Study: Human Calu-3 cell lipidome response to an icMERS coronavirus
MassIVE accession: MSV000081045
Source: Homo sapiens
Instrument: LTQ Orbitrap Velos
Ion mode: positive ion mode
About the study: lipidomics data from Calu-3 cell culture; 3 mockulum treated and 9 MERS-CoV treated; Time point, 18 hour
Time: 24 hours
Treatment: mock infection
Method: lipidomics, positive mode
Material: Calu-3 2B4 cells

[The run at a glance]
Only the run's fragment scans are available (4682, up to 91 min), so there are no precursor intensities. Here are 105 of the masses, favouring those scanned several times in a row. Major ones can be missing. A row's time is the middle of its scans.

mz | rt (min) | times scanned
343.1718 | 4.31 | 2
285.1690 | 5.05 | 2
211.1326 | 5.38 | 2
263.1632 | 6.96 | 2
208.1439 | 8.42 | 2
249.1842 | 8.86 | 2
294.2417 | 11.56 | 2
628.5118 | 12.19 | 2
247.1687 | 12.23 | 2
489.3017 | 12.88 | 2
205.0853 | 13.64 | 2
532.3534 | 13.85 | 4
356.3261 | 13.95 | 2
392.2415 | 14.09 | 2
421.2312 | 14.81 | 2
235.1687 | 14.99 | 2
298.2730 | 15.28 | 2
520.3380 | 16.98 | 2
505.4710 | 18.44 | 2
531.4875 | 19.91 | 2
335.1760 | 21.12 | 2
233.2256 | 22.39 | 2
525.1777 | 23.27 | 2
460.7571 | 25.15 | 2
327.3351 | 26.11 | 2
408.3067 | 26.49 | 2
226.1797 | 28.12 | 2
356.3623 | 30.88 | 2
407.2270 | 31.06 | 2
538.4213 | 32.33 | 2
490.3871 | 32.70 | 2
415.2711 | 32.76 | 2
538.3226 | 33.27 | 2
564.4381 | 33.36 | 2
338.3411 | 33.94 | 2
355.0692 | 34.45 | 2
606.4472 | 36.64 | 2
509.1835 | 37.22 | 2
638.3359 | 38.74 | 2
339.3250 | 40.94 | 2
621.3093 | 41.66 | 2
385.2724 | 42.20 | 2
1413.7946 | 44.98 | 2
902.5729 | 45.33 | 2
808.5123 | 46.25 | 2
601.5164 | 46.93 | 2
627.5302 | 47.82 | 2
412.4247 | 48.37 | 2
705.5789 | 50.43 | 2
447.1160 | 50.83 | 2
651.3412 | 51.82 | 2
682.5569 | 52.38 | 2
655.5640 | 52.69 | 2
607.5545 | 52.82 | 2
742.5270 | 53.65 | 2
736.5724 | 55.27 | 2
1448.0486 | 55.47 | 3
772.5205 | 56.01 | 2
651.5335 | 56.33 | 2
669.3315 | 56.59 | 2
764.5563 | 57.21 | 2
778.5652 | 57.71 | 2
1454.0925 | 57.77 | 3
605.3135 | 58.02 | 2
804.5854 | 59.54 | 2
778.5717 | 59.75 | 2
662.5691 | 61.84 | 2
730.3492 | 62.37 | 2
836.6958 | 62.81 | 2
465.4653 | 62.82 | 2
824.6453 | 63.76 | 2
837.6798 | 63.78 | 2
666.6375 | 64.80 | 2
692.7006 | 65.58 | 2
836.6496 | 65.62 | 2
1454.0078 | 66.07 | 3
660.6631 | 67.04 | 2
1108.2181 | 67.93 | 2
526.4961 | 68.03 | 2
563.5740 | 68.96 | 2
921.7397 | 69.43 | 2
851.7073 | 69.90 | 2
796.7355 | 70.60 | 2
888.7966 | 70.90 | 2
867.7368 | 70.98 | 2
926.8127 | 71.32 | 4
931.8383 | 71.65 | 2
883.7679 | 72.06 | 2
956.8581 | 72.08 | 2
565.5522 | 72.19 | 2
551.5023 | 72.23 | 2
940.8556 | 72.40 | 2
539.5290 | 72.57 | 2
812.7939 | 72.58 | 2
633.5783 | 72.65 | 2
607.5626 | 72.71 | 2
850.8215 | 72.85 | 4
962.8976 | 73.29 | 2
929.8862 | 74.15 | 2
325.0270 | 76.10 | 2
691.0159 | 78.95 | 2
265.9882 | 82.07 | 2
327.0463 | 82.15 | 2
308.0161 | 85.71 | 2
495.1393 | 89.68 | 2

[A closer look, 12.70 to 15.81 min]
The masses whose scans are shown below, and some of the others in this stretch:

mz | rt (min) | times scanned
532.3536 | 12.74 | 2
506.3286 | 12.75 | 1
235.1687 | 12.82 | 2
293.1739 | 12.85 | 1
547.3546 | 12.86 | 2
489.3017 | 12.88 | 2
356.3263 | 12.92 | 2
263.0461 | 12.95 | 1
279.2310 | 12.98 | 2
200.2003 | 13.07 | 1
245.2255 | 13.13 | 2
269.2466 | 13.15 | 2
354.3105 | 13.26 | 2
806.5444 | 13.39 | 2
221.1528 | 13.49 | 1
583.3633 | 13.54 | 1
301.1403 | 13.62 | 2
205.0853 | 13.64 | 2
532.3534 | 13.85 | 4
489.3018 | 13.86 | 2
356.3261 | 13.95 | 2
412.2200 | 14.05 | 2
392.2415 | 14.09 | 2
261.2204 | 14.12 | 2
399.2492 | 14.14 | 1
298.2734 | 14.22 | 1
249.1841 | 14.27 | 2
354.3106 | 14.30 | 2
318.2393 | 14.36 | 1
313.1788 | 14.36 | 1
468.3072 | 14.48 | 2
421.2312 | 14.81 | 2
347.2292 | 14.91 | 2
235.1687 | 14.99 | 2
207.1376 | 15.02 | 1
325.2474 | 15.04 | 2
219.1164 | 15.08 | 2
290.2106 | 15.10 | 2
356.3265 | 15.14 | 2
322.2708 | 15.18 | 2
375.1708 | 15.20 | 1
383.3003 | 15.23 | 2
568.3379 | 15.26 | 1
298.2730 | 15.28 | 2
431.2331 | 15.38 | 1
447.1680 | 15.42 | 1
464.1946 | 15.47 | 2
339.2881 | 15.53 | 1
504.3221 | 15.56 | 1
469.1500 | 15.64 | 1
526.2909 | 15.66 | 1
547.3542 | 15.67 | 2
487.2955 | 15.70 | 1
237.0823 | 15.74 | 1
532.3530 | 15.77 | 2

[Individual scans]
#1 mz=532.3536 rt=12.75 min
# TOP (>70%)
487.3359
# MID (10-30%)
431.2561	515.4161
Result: Formula candidates: C38H46NO+ 0.10.

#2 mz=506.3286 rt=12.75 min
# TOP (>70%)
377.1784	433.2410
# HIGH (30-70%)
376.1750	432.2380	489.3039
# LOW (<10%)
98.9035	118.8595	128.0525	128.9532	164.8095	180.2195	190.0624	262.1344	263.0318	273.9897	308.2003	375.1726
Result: Formula candidates: C23H49NNaO9+ 0.10. Mass differences fit NH3 to 489.3039.

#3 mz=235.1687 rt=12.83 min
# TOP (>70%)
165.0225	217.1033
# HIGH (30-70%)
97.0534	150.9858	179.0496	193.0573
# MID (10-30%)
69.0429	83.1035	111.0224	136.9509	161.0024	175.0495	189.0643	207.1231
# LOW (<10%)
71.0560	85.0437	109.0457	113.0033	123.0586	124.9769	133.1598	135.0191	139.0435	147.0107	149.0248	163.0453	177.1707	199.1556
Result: The ion is C15H23O2+. A better scan would help confirm this. Some main peaks are unassigned, so the spectrum may be mixed.

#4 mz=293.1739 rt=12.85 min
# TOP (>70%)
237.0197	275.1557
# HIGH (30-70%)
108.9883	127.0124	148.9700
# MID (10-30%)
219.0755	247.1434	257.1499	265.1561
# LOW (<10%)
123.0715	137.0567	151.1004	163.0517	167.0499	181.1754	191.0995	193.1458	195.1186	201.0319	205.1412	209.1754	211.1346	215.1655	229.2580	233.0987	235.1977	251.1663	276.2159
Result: Best ion formula, uncertain: C17H25O4+. A better scan would help confirm this. Some main peaks are unassigned, so the spectrum may be mixed.

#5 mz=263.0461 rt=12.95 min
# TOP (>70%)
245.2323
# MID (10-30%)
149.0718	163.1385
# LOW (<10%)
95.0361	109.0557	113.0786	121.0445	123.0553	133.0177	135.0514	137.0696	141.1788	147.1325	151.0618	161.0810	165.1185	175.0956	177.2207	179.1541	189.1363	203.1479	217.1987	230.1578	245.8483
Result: Low-mass fragments fit 151.0618 C6H7N4O+, 123.0553 C6H7N2O+.

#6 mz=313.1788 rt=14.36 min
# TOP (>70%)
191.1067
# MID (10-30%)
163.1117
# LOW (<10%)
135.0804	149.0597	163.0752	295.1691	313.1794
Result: The ion is C20H25O3+.
Peaks: m/z 313.1794 C20H25O3+ (precursor); m/z 191.1067 C12H15O2+ loss of C8H10O; m/z 163.1117 C11H15O+ loss of C9H10O2; m/z 135.0804 C9H11O+ loss of C11H14O2

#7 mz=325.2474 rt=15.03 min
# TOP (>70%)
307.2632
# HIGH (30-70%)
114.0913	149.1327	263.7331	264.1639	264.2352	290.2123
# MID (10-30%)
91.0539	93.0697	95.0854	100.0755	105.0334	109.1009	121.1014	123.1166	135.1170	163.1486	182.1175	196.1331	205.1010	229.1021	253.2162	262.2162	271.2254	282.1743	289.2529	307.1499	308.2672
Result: Best ion formula, uncertain: C18H33N2O3+. A better scan would help confirm this.
Peaks: m/z 290.2123 C18H28NO2+ loss of H2O + NH3; m/z 262.2162 C17H28NO+ loss of CH5NO2; m/z 253.2162 C16H29O2+ loss of C2H4N2O; m/z 196.1331 C11H18NO2+ loss of C7H15NO; m/z 182.1175 C10H16NO2+ loss of C8H17NO; m/z 163.1486 C12H19+ loss of C6H14N2O3; m/z 149.1327 C11H17+ loss of C7H16N2O3; m/z 135.1170 C10H15+ loss of C8H18N2O3; m/z 123.1166 C9H15+; m/z 121.1014 C9H13+; m/z 114.0913 C6H12NO+; m/z 109.1009 C8H13+; m/z 105.0334 C7H5O+; m/z 100.0755 C5H10NO+; m/z 95.0854 C7H11+; m/z 93.0697 C7H9+; m/z 91.0539 C7H7+

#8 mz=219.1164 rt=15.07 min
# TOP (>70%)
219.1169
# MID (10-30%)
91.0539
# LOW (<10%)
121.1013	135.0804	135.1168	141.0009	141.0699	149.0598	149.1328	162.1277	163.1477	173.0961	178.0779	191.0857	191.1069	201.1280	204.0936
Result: Best ion formula, uncertain: C17H15+.
Peaks: m/z 219.1169 C17H15+ (precursor); m/z 204.0936 C16H12+•; m/z 191.0857 C15H11+ loss of C2H4; m/z 178.0779 C14H10+•; m/z 141.0699 C11H9+ loss of C6H6; m/z 91.0539 C7H7+ loss of C10H8
Ranked candidates for C17H16O [M+H-H2O]+: OCC12CCC(c3ccccc31)c1ccccc12 (0.16); 2-benzhydrylidenecyclobutan-1-ol, OC1CCC1=C(c1ccccc1)c1ccccc1 (0.04); OCC1CC2c3ccccc3C1c1ccccc12 (0.03); other (0.77)

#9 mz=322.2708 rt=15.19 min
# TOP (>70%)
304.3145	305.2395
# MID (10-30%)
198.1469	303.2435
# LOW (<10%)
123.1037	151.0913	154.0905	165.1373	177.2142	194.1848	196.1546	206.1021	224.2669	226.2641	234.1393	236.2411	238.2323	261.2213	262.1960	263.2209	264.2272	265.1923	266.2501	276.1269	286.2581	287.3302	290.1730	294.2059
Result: Best ion formula, uncertain: C18H37NNaO2+. Another ion of the same compound would help confirm this.

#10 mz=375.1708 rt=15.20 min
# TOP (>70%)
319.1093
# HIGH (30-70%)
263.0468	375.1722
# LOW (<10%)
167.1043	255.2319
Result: Formula candidates: C21H28O4P+ 0.47. Mass differences fit C4H8 to 319.1093.

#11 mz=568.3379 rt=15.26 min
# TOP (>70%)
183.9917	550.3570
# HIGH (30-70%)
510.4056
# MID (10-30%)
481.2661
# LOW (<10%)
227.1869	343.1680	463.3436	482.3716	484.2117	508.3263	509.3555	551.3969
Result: Best ion formula, uncertain: C30H51NO7P+. A better scan would help confirm this. Some main peaks are unassigned, so the spectrum may be mixed.

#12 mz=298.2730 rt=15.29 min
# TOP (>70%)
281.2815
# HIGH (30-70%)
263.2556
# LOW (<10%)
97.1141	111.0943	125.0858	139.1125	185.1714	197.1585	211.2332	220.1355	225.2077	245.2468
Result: Best ion formula, uncertain: C18H36NO2+. Some main peaks are unassigned, so the spectrum may be mixed.

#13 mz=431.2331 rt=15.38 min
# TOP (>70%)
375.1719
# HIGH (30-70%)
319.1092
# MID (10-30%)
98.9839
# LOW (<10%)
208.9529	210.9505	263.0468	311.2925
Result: Formula candidates: C25H36O4P+ 0.36. Mass differences fit C4H8 to 375.1719.

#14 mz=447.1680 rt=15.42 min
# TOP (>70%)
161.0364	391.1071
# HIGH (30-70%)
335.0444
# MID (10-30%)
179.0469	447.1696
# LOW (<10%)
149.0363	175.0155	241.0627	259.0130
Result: Formula candidates: C20H33O7P2+ 0.44; C25H29NaO4P+ 0.11. Mass differences fit C4H8 to 391.1071.

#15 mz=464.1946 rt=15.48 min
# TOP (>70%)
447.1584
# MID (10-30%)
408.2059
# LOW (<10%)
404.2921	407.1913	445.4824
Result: Formula candidates: C29H26N3O3+ 0.48.

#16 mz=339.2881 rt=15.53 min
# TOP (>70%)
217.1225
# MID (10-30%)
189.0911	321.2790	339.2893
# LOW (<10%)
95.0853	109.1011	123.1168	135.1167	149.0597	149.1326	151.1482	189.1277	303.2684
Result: The ion is C21H39O3+. Some main peaks are unassigned, so the spectrum may be mixed.

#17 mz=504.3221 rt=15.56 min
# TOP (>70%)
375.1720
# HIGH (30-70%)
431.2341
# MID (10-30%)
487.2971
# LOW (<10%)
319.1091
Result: Best ion formula, uncertain: C29H47NO4P+.
Peaks: m/z 487.2971 C29H44O4P+ loss of NH3; m/z 431.2341 C25H36O4P+ loss of C4H11N; m/z 375.1720 C21H28O4P+ loss of C8H19N; m/z 319.1091 C17H20O4P+ loss of C12H27N
Ranked candidates for C29H43O4P [M+NH4]+: CC(C)(C)c1cc2c(c(C(C)(C)C)c1)OP(=O)(O)Oc1c(cc(C(C)(C)C)cc1C(C)(C)C)C2 (0.47); other (0.53)

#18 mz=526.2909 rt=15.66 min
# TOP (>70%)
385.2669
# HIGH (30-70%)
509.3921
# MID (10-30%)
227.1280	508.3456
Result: Best ion formula, uncertain: C27H45NO7P+. Class: Glycerophospholipids.
Peaks: m/z 227.1280 C12H19O4+

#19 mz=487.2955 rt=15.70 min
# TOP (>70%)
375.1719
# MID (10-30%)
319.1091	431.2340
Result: [M+H]+ of C29H43O4P; best candidate, uncertain: CC(C)(C)c1cc2c(c(C(C)(C)C)c1)OP(=O)(O)Oc1c(cc(C(C)(C)C)cc1C(C)(C)C)C2. Class: Organic phosphoric acids and derivatives.
Peaks: m/z 431.2340 C25H36O4P+ loss of C4H8; m/z 375.1719 C21H28O4P+ loss of C8H16; m/z 319.1091 C17H20O4P+ loss of C12H24
Ranked candidates for C29H43O4P [M+H]+: CC(C)(C)c1cc2c(c(C(C)(C)C)c1)OP(=O)(O)Oc1c(cc(C(C)(C)C)cc1C(C)(C)C)C2 (0.53); CC(C)(C)c1ccc2c(C(C)(C)C)c1Cc1c(C(C)(C)C)ccc(c1C(C)(C)C)OP(=O)(O)O2 (0.04); COP1(=O)Oc2c(cc(C(C)(C)C)cc2C(C)(C)C)-c2cc(C(C)(C)C)cc(C(C)(C)C)c2O1 (0.04); CC(C)(C)c1cc2c(c(C(C)(C)C)c1)Cc1c(cc(C(C)(C)C)cc1C(C)(C)C)OP(=O)(O)O2 (0.04); other (0.35)

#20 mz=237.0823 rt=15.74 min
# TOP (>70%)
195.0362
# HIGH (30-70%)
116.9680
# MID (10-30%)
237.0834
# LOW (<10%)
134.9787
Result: Likely inorganic or metal-containing ion.

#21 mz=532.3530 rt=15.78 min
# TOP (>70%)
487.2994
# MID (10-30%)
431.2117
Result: Formula candidates: C31H51NO4P+ 0.55. If right, neutral C31H50NO4P, [M+H]+.

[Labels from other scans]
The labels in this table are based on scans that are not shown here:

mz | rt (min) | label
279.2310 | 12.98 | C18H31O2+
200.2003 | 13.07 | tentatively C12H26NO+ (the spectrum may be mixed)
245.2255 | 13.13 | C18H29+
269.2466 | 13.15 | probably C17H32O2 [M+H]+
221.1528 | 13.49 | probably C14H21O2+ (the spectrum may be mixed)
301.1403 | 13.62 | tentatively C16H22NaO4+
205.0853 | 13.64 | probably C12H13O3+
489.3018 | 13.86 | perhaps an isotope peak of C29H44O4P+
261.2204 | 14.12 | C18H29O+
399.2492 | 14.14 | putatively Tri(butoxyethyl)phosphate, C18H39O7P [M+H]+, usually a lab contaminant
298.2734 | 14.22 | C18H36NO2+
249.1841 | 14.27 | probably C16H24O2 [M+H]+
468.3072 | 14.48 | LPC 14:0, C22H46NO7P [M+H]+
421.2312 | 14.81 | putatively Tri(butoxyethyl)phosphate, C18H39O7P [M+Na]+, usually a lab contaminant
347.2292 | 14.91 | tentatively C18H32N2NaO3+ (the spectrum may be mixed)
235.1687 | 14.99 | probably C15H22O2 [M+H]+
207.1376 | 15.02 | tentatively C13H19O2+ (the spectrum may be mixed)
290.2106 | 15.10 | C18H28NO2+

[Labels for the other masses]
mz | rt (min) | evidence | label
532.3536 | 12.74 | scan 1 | unknown
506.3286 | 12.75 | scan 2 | unknown
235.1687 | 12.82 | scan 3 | probably C15H23O2+ (the spectrum may be mixed)
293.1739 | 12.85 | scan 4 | tentatively C17H25O4+ (the spectrum may be mixed)
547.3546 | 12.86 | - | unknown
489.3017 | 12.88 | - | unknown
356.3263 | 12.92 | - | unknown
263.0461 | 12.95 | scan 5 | unknown
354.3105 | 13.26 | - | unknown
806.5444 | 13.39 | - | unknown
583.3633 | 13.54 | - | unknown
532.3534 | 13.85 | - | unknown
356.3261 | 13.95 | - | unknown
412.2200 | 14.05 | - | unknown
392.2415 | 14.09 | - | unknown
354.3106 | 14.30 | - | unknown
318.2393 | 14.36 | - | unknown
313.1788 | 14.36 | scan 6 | C20H25O3+
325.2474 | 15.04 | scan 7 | tentatively C18H33N2O3+
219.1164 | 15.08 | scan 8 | tentatively C17H15+
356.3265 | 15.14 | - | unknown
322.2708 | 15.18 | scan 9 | tentatively C18H37NNaO2+
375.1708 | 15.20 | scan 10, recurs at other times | unknown (perhaps background, or a peak's tail)
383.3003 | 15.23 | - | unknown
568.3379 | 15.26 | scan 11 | tentatively C30H51NO7P+ (the spectrum may be mixed)
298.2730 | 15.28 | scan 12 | tentatively C18H36NO2+ (the spectrum may be mixed)
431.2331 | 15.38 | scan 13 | unknown
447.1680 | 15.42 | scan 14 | unknown
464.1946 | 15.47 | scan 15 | unknown
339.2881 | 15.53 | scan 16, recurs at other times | probably C21H39O3+ (the spectrum may be mixed) (perhaps background, or a peak's tail)
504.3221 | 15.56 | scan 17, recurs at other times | tentatively C29H47NO4P+ (perhaps background, or a peak's tail)
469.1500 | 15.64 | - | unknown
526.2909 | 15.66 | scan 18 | tentatively C27H45NO7P+
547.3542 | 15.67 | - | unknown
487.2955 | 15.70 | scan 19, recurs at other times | tentatively CC(C)(C)c1cc2c(c(C(C)(C)C)c1)OP(=O)(O)Oc1c(cc(C(C)(C)C)cc1C(C)(C)C)C2, C29H43O4P [M+H]+, usually a lab contaminant (perhaps background, or a peak's tail)
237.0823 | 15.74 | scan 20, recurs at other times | probably an inorganic or metal-containing ion (perhaps background, or a peak's tail)
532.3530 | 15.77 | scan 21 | unknown